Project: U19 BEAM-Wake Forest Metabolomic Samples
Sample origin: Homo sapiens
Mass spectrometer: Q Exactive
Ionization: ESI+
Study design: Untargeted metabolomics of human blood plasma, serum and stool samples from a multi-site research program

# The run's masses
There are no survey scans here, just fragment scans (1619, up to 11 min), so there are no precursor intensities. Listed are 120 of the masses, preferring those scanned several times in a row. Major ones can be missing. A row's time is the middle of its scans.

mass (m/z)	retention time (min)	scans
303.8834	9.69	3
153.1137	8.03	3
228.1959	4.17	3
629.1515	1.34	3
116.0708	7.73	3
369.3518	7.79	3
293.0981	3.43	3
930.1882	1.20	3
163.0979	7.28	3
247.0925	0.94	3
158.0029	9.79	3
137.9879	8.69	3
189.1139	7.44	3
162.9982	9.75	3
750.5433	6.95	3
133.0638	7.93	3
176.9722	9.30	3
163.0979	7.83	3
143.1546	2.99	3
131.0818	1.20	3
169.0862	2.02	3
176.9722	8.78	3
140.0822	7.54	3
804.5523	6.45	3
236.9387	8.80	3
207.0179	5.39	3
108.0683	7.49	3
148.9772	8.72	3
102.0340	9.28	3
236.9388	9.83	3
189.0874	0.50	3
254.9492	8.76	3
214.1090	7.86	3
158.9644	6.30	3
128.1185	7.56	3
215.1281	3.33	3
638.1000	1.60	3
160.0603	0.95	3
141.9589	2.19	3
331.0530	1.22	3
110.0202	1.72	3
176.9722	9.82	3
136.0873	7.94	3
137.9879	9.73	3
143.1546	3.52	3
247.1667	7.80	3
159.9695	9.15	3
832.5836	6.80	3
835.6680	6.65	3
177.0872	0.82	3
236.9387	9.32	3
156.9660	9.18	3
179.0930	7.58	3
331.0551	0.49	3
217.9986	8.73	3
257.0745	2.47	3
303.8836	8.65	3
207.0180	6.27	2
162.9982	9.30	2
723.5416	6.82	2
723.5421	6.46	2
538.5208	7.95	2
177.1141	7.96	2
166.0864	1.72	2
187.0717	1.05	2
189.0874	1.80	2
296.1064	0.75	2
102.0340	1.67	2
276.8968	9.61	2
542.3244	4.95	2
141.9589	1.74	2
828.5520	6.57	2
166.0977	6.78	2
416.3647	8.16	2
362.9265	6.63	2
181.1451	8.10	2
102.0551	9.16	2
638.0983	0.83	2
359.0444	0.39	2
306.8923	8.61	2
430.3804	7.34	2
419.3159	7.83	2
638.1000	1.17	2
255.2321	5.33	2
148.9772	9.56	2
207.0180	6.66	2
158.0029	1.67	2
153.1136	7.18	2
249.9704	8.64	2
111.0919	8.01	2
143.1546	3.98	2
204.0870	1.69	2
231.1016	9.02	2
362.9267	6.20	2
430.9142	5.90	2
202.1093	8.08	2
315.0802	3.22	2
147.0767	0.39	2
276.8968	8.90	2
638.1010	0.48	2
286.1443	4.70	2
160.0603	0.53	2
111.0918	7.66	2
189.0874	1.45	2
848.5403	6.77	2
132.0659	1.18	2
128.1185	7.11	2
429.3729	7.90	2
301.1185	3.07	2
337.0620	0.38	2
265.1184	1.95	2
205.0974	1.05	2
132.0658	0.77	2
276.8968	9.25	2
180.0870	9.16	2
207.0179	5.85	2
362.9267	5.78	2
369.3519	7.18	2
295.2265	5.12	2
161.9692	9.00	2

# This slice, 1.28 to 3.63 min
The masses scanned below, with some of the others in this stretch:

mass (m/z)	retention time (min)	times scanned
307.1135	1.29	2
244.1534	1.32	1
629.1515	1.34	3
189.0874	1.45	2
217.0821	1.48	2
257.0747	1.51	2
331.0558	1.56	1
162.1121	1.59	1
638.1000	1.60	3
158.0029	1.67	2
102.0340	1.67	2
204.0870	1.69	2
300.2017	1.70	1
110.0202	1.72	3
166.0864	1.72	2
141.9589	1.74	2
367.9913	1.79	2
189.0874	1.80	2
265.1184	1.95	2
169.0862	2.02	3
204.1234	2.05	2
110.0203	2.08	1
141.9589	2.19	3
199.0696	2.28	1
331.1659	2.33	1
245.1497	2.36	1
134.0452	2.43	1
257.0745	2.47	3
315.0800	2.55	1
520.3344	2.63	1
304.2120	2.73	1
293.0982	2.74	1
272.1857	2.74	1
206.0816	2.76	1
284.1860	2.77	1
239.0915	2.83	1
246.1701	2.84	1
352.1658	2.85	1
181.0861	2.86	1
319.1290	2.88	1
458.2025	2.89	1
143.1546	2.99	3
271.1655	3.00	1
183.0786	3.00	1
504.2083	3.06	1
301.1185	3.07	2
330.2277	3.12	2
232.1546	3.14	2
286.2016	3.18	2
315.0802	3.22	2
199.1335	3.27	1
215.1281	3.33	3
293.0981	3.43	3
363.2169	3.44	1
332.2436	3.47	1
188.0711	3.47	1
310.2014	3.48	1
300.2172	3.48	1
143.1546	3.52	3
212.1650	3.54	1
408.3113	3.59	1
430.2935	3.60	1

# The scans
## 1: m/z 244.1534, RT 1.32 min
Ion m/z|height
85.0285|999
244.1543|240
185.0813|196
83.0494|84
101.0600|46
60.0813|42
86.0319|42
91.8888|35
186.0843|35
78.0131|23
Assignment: Lipid: CAR 5:1 (C12H21NO4, [M+H]+).
Peak assignments:
  60.0813: C3H10N+ loss of C9H12O4
  83.0494: C5H7O+ loss of C7H15NO3
  85.0285: C4H5O2+ loss of C8H17NO2
  101.0600: C5H9O2+ loss of C7H13NO2
  185.0813: C9H13O4+ loss of C3H9N
  244.1543: C12H22NO4+ (precursor)

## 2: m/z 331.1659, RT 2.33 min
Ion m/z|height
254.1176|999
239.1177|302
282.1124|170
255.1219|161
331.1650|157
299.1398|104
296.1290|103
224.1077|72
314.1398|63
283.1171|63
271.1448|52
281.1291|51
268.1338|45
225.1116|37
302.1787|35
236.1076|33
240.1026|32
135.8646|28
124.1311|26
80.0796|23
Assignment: C18H23N2O4+; most likely C18H22N2O4 as [M+H]+. No structure assigned. Confidence 0.81.
Peak assignments:
  224.1077: C15H14NO+ loss of C3H9NO3
  239.1177: C15H15N2O+ loss of C3H8O3
  254.1176: C16H16NO2+ loss of C2H7NO2
  268.1338: C17H18NO2+ loss of CH5NO2
  271.1448: C16H19N2O2+ loss of C2H4O2
  281.1291: C17H17N2O2+
  282.1124: C17H16NO3+
  296.1290: C18H18NO3+ loss of H2O + NH3
  299.1398: C17H19N2O3+ loss of CH4O
  314.1398: C18H20NO4+ loss of NH3
  331.1650: C18H23N2O4+ (precursor)

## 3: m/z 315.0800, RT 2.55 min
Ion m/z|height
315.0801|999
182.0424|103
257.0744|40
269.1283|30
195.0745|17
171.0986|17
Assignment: EDTA, O=C(O)CN(CCN(CC(=O)O)CC(=O)O)CC(=O)O; C10H16N2O8, [M+Na]+. No standard was run. Confidence 0.94. Class: Carboxylic acids and derivatives.
Structure candidates for C10H16N2O8 [M+Na]+, most likely first:
  0.94 EDTA, O=C(O)CN(CCN(CC(=O)O)CC(=O)O)CC(=O)O
  0.06 not listed
Peak assignments:
  171.0986: C7H16NaO3+ loss of C3N2O5
  182.0424: C6H9NNaO4+ loss of C4H7NO4
  195.0745: C7H12N2NaO3+ loss of C3H4O5
  257.0744: C8H14N2NaO6+ loss of C2H2O2
  315.0801: C10H16N2NaO8+ (precursor)

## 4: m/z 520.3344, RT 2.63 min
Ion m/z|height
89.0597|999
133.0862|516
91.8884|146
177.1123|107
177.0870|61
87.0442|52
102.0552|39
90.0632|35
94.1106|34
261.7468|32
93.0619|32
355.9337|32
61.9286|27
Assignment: C22H46O12, [M+NH4]+: undecaethylene glycol or an isomer (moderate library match). OCCOCCOCCOCCOCCOCCOCCOCCOCCOCCOCCO. Class: Organooxygen compounds.
Peak assignments:
  87.0442: C4H7O2+
  89.0597: C4H9O2+
  133.0862: C6H13O3+
  177.1123: C8H17O4+

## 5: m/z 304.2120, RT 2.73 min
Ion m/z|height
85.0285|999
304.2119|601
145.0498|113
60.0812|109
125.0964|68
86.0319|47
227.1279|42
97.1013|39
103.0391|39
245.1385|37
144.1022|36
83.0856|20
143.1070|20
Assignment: Level 3: CAR 8:0;O | C15H29NO5 | [M+H]+.
Peak assignments:
  60.0812: C3H10N+
  85.0285: C4H5O2+
  125.0964: C8H13O+ loss of C7H17NO4
  145.0498: C6H9O4+ loss of C9H21NO
  227.1279: C12H19O4+
  304.2119: C15H30NO5+ (precursor)

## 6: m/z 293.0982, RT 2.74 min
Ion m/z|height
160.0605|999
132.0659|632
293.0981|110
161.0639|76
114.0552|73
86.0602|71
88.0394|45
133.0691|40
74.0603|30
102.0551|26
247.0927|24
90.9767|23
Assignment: [M+H]+, C10H16N2O8, O=C(O)CN(CCN(CC(=O)O)CC(=O)O)CC(=O)O, EDTA [level 2]. Belongs to Carboxylic acids and derivatives.
Peak assignments:
  74.0603: C3H8NO+
  86.0602: C4H8NO+
  88.0394: C3H6NO2+
  102.0551: C4H8NO2+ loss of C6H9NO6
  114.0552: C5H8NO2+ loss of C5H9NO6
  132.0659: C5H10NO3+ loss of C5H7NO5
  160.0605: C6H10NO4+ (piece *CCN(CC(=O)O)CC(=O)O)
  247.0927: C9H15N2O6+ loss of CH2O2
  293.0981: C10H17N2O8+ (precursor)

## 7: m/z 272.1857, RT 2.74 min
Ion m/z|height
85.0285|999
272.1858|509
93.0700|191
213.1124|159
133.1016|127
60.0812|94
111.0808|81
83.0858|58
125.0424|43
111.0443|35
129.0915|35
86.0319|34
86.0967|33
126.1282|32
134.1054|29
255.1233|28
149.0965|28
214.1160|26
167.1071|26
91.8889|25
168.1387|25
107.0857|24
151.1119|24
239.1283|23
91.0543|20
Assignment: Level 3: CAR 7:1 | C14H25NO4 | [M+H]+.
Peak assignments:
  60.0812: C3H10N+
  83.0858: C6H11+ loss of C8H15NO4
  85.0285: C4H5O2+ loss of C10H21NO2
  93.0700: C7H9+ loss of C7H17NO4
  111.0808: C7H11O+ loss of C7H15NO3
  133.1016: C10H13+
  213.1124: C11H17O4+ loss of C3H9N
  272.1858: C14H26NO4+ (precursor)

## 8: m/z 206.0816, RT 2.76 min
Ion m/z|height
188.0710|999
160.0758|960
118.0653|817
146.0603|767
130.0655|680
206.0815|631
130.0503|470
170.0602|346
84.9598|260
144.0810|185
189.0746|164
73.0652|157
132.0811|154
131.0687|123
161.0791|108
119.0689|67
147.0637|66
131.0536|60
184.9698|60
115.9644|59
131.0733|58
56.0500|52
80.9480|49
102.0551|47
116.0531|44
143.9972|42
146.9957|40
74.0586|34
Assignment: [M+H]+ of Indolelactic acid (C11H11NO3); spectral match. O=C(O)C(O)Cc1c[nH]c2ccccc12. Belongs to Indoles and derivatives.
Peak assignments:
  118.0653: C8H8N+ (piece *c1c[nH]c2ccccc12)
  130.0655: C9H8N+ indolylmethyl (quinolinium)
  132.0811: C9H10N+ (piece *Cc1c[nH]c2ccccc12)
  144.0810: C10H10N+ loss of CH2O3
  146.0603: C9H8NO+ loss of C2H4O2
  160.0758: C10H10NO+ loss of CH2O2
  170.0602: C11H8NO+ loss of 2 H2O
  188.0710: C11H10NO2+ loss of H2O
  206.0815: C11H12NO3+ (precursor)

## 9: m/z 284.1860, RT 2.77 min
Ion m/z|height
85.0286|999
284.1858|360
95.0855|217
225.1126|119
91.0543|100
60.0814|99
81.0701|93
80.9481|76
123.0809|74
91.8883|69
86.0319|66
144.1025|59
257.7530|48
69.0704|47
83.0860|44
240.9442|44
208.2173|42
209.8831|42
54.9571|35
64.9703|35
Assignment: Lipid: CAR 8:2 (C15H25NO4, [M+H]+).
Peak assignments:
  60.0814: C3H10N+
  69.0704: C5H9+
  81.0701: C6H9+
  83.0860: C6H11+
  85.0286: C4H5O2+ loss of C11H21NO2
  91.0543: C7H7+ loss of C8H19NO4
  95.0855: C7H11+ loss of C8H15NO4
  123.0809: C8H11O+ loss of C7H15NO3
  144.1025: C7H14NO2+ loss of C8H12O2
  225.1126: C12H17O4+ loss of C3H9N
  284.1858: C15H26NO4+ (precursor)

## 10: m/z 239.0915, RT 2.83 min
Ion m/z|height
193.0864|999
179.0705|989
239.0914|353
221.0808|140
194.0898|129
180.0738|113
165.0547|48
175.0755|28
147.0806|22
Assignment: Level 3: related to the [M+H-H2O]+ ion of 3-hydroxy-4,6-nonadienoic acid, CCC=CC=CC(O)CC(=O)O, with +C3H2O3 (+86.0004 Da). Ion formula C12H15O5+. The scaffold is a hypothesis.
Peak assignments:
  165.0547: C9H9O3+ loss of C3H6O2
  179.0705: C10H11O3+ loss of C2H4O2
  193.0864: C11H13O3+ loss of CH2O2
  221.0808: C12H13O4+ loss of H2O
  239.0914: C12H15O5+ (precursor)

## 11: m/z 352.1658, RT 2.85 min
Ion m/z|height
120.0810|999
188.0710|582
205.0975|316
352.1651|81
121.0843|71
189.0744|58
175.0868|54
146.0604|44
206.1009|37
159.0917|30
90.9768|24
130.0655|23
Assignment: C20H21N3O3, seen as [M+H]+. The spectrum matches H-phe-trp-oh, NC(Cc1ccccc1)C(=O)NC(Cc1c[nH]c2ccccc12)C(=O)O (MSI level 2). Belongs to Carboxylic acids and derivatives.
Peak assignments:
  120.0810: C8H10N+ phenylalanine immonium
  130.0655: C9H8N+ indolylmethyl (quinolinium)
  146.0604: C9H8NO+
  159.0917: C10H11N2+ tryptophan immonium
  175.0868: C10H11N2O+ loss of C10H11NO2
  188.0710: C11H10NO2+ (piece *C(Cc1c[nH]c2ccccc12)C(=O)O)
  205.0975: C11H13N2O2+ (piece *NC(Cc1c[nH]c2ccccc12)C(=O)O)
  352.1651: C20H22N3O3+ (precursor)

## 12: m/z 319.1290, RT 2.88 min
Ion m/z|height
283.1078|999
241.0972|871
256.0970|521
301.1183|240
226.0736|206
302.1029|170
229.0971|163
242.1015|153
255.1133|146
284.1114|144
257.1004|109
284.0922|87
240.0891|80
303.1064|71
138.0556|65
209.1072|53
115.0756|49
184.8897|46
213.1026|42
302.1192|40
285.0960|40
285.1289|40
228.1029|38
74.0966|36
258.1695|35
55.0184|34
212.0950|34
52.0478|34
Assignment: C16H19N2O5+; most likely C16H18N2O5 as [M+H]+. No structure assigned. Confidence 0.97.
Structure candidates for C16H18N2O5 [M+H]+, most likely first:
  0.19 C=CC1=C(C)C(=O)NC1(O)C=C1NC(=O)C(CCC(=O)O)=C1C
  0.08 C=CC1=C(C)C(=O)NC1=CC1(O)NC(=O)C(CCC(=O)O)=C1C
  0.06 C=CC1=C(C)C(O)(C=C2NC(=O)C(CCC(=O)O)=C2C)NC1=O
  0.67 not listed
Peak assignments:
  115.0756: C6H11O2+
  138.0556: C7H8NO2+ loss of C9H11NO3
  209.1072: C14H13N2+ loss of C2H6O5
  213.1026: C13H13N2O+ loss of C3H6O4
  226.0736: C13H10N2O2+•
  229.0971: C13H13N2O2+ loss of C3H6O3
  241.0972: C14H13N2O2+ loss of C2H6O3
  255.1133: C15H15N2O2+ loss of CH2O2 + H2O
  256.0970: C15H14NO3+ loss of CH5NO2
  283.1078: C16H15N2O3+ loss of 2 H2O
  284.0922: C16H14NO4+ loss of H2O + NH3
  301.1183: C16H17N2O4+ loss of H2O
  302.1029: C16H16NO5+ loss of NH3

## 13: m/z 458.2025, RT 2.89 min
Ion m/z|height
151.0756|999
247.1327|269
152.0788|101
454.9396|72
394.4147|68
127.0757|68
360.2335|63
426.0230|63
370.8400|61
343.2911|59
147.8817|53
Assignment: C21H32NO10+; most likely C21H28O10 as [M+NH4]+. No structure assigned. Confidence 0.92. Class: Organooxygen compounds. This scan alone may not settle the call.
Structure candidates for C21H28O10 [M+NH4]+, most likely first:
  0.19 gamma-CEHC glucuronide, Cc1c(OC2OC(C(=O)O)C(O)C(O)C2O)cc2c(c1C)OC(C)(CCC(=O)O)CC2
  0.81 not listed
Peak assignments:
  127.0757: C7H11O2+
  151.0756: C9H11O2+
  247.1327: C15H19O3+

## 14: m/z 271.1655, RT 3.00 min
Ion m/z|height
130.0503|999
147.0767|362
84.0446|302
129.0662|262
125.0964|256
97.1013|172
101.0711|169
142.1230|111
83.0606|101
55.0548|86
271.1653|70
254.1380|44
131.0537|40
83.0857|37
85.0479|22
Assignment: C13H23N2O4+; most likely C13H22N2O4 as [M+H]+. No structure assigned. Confidence 0.92. Class: Carboxylic acids and derivatives.
Peak assignments:
  55.0548: C4H7+
  83.0606: C4H7N2+ loss of C9H16O4
  84.0446: C4H6NO+ loss of C9H17NO3
  97.1013: C7H13+ loss of C6H10N2O4
  101.0711: C4H9N2O+ loss of C9H14O3
  125.0964: C8H13O+ loss of C5H10N2O3
  129.0662: C5H9N2O2+ loss of C8H14O2
  130.0503: C5H8NO3+ loss of C8H15NO
  142.1230: C8H16NO+ loss of C5H7NO3
  147.0767: C5H11N2O3+ loss of C8H12O
  271.1653: C13H23N2O4+ (precursor)

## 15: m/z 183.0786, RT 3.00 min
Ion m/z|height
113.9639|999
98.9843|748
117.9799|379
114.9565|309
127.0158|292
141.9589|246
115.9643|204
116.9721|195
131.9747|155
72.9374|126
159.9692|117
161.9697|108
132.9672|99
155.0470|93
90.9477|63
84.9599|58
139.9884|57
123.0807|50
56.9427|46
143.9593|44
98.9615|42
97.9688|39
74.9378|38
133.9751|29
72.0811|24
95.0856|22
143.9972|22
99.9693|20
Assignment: The ion is C6H16O4P+. Much of the strong signal is not assigned to this ion.

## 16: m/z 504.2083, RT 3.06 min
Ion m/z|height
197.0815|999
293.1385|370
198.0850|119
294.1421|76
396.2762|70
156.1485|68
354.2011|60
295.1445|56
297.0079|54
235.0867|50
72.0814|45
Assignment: C22H34NO12+; most likely C22H30O12 as [M+NH4]+. No structure assigned. Confidence 0.95.
Peak assignments:
  197.0815: C10H13O4+
  293.1385: C16H21O5+

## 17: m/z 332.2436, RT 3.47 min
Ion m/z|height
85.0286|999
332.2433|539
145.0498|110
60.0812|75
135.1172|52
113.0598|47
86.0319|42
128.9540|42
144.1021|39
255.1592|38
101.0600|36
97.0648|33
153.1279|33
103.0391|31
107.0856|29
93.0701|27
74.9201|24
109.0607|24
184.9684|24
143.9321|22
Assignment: [M+H]+ of CAR 10:0;O, C17H33NO5 (rule-based lipid annotation).
Peak assignments:
  60.0812: C3H10N+
  85.0286: C4H5O2+
  113.0598: C6H9O2+
  135.1172: C10H15+
  145.0498: C6H9O4+ loss of C11H25NO
  332.2433: C17H34NO5+ (precursor)

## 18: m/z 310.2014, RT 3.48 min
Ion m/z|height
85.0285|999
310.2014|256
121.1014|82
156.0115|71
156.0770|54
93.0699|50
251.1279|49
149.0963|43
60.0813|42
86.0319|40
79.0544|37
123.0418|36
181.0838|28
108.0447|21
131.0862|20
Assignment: Level 3: CAR 10:3 | C17H27NO4 | [M+H]+.
Peak assignments:
  60.0813: C3H10N+
  85.0285: C4H5O2+
  93.0699: C7H9+
  121.1014: C9H13+ loss of C8H15NO4
  149.0963: C10H13O+ loss of C7H15NO3
  251.1279: C14H19O4+ loss of C3H9N
  310.2014: C17H28NO4+ (precursor)

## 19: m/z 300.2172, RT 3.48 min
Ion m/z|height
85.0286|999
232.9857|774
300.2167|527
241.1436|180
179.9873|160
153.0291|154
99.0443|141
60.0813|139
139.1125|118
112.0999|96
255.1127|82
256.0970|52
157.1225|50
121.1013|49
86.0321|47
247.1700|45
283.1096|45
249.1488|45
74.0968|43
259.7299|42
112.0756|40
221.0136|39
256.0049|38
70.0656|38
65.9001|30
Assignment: [M+H]+ of CAR 9:1, C16H29NO4 (rule-based lipid annotation).
Peak assignments:
  60.0813: C3H10N+
  74.0968: C4H12N+
  85.0286: C4H5O2+
  99.0443: C5H7O2+
  112.0756: C6H10NO+ loss of C10H20O3
  121.1013: C9H13+ loss of C7H17NO4
  139.1125: C9H15O+ loss of C7H15NO3
  157.1225: C9H17O2+ loss of C7H13NO2
  241.1436: C13H21O4+ loss of C3H9N
  247.1700: C16H23O2+ loss of 2 H2O + NH3
  300.2167: C16H30NO4+ (precursor)

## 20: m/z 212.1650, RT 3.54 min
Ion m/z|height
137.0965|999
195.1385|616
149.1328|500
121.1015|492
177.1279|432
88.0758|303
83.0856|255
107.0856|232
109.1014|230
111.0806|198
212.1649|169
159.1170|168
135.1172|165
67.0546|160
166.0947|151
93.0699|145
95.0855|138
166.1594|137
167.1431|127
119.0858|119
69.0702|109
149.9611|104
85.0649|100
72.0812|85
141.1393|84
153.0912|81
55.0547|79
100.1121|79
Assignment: The ion is C12H22NO2+. Confidence 1.00.
Peak assignments:
  55.0547: C4H7+ loss of C8H15NO2
  67.0546: C5H7+ loss of C7H15NO2
  69.0702: C5H9+ loss of C7H13NO2
  83.0856: C6H11+ loss of C6H11NO2
  85.0649: C5H9O+ loss of C7H13NO
  93.0699: C7H9+ loss of C5H13NO2
  95.0855: C7H11+ loss of C5H11NO2
  107.0856: C8H11+ loss of C4H11NO2
  109.1014: C8H13+ loss of C4H9NO2
  111.0806: C7H11O+ loss of C5H11NO
  119.0858: C9H11+
  121.1015: C9H13+ loss of C3H9NO2
  135.1172: C10H15+ loss of C2H7NO2
  137.0965: C9H13O+ loss of C3H9NO
  149.1328: C11H17+ loss of CH5NO2
  153.0912: C9H13O2+ loss of C3H9N
  159.1170: C12H15+ loss of 2 H2O + NH3
  166.1594: C11H20N+ loss of CH2O2
  167.1431: C11H19O+ loss of CH3NO
  177.1279: C12H17O+ loss of H2O + NH3
  195.1385: C12H19O2+ loss of NH3
  212.1649: C12H22NO2+ (precursor)

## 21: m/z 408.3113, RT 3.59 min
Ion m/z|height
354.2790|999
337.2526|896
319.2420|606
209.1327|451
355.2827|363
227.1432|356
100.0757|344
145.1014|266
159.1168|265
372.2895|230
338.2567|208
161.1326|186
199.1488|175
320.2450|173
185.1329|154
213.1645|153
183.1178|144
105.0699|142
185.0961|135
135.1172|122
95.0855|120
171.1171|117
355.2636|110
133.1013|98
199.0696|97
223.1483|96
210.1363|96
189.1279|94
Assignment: The ion is C24H42NO4+. Confidence 0.99. Class: Steroids and steroid derivatives.
Peak assignments:
  95.0855: C7H11+
  100.0757: C5H10NO+
  105.0699: C8H9+
  133.1013: C10H13+
  135.1172: C10H15+
  145.1014: C11H13+
  159.1168: C12H15+
  161.1326: C12H17+
  171.1171: C13H15+
  183.1178: C14H15+
  185.0961: C13H13O+
  185.1329: C14H17+
  189.1279: C13H17O+
  199.1488: C15H19+
  209.1327: C16H17+
  213.1645: C16H21+
  223.1483: C17H19+
  319.2420: C24H31+
  337.2526: C24H33O+
  354.2790: C24H36NO+ loss of 3 H2O
  355.2636: C24H35O2+ loss of 2 H2O + NH3
  372.2895: C24H38NO2+ loss of 2 H2O

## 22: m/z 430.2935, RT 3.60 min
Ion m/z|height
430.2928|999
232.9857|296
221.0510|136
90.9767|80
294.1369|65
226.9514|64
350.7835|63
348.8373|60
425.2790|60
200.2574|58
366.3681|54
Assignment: The ion is C24H41NNaO4+. Another ion of the same compound would help confirm this.

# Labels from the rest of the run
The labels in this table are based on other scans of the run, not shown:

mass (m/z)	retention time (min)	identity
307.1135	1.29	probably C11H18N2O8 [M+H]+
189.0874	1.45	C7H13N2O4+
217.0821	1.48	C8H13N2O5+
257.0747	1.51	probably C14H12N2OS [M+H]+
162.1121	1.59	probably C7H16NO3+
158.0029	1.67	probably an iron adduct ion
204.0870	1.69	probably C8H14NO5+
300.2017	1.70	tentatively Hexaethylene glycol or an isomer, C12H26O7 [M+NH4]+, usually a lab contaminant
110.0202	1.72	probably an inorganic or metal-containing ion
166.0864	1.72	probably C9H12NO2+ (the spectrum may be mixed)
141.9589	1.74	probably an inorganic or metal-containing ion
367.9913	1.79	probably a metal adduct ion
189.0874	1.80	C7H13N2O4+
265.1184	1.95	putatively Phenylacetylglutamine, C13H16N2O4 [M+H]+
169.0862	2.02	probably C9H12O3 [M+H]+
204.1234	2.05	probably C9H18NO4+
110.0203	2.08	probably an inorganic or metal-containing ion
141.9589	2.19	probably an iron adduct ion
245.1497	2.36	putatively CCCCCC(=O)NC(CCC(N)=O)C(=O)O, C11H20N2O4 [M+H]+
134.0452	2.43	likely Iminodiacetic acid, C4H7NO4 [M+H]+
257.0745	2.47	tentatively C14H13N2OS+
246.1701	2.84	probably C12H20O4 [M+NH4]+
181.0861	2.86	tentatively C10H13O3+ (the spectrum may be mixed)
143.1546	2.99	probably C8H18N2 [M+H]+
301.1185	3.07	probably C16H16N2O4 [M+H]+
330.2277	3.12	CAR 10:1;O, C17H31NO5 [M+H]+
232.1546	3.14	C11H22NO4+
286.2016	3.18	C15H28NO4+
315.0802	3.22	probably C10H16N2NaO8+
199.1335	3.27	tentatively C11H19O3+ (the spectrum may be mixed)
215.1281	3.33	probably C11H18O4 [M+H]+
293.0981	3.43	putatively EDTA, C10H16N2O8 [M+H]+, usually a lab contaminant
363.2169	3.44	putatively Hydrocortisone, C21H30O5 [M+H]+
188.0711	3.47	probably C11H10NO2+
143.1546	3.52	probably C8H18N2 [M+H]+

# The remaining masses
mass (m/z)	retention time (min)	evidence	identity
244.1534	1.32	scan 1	CAR 5:1, C12H21NO4 [M+H]+
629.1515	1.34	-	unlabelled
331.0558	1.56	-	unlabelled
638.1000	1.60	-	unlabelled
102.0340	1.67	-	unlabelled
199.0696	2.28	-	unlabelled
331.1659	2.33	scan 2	probably C18H22N2O4 [M+H]+
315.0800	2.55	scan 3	EDTA, C10H16N2O8 [M+Na]+, usually a lab contaminant
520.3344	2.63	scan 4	tentatively undecaethylene glycol or an isomer, C22H46O12 [M+NH4]+, usually a lab contaminant
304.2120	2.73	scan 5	CAR 8:0;O, C15H29NO5 [M+H]+
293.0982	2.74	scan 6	putatively EDTA, C10H16N2O8 [M+H]+, usually a lab contaminant
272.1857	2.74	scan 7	CAR 7:1, C14H25NO4 [M+H]+
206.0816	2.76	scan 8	putatively Indolelactic acid, C11H11NO3 [M+H]+
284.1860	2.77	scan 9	CAR 8:2, C15H25NO4 [M+H]+
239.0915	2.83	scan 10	C12H15O5+
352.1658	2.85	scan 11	putatively H-phe-trp-oh, C20H21N3O3 [M+H]+
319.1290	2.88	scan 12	probably C16H18N2O5 [M+H]+
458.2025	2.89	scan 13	probably C21H28O10 [M+NH4]+
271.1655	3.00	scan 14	probably C13H22N2O4 [M+H]+
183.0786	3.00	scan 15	probably C6H16O4P+ (the spectrum may be mixed)
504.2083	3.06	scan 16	probably C22H30O12 [M+NH4]+
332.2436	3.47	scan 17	CAR 10:0;O, C17H33NO5 [M+H]+
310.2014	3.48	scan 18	CAR 10:3, C17H27NO4 [M+H]+
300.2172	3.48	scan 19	CAR 9:1, C16H29NO4 [M+H]+
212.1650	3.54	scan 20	C12H22NO2+
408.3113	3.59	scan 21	C24H42NO4+
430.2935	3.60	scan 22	probably C24H41NNaO4+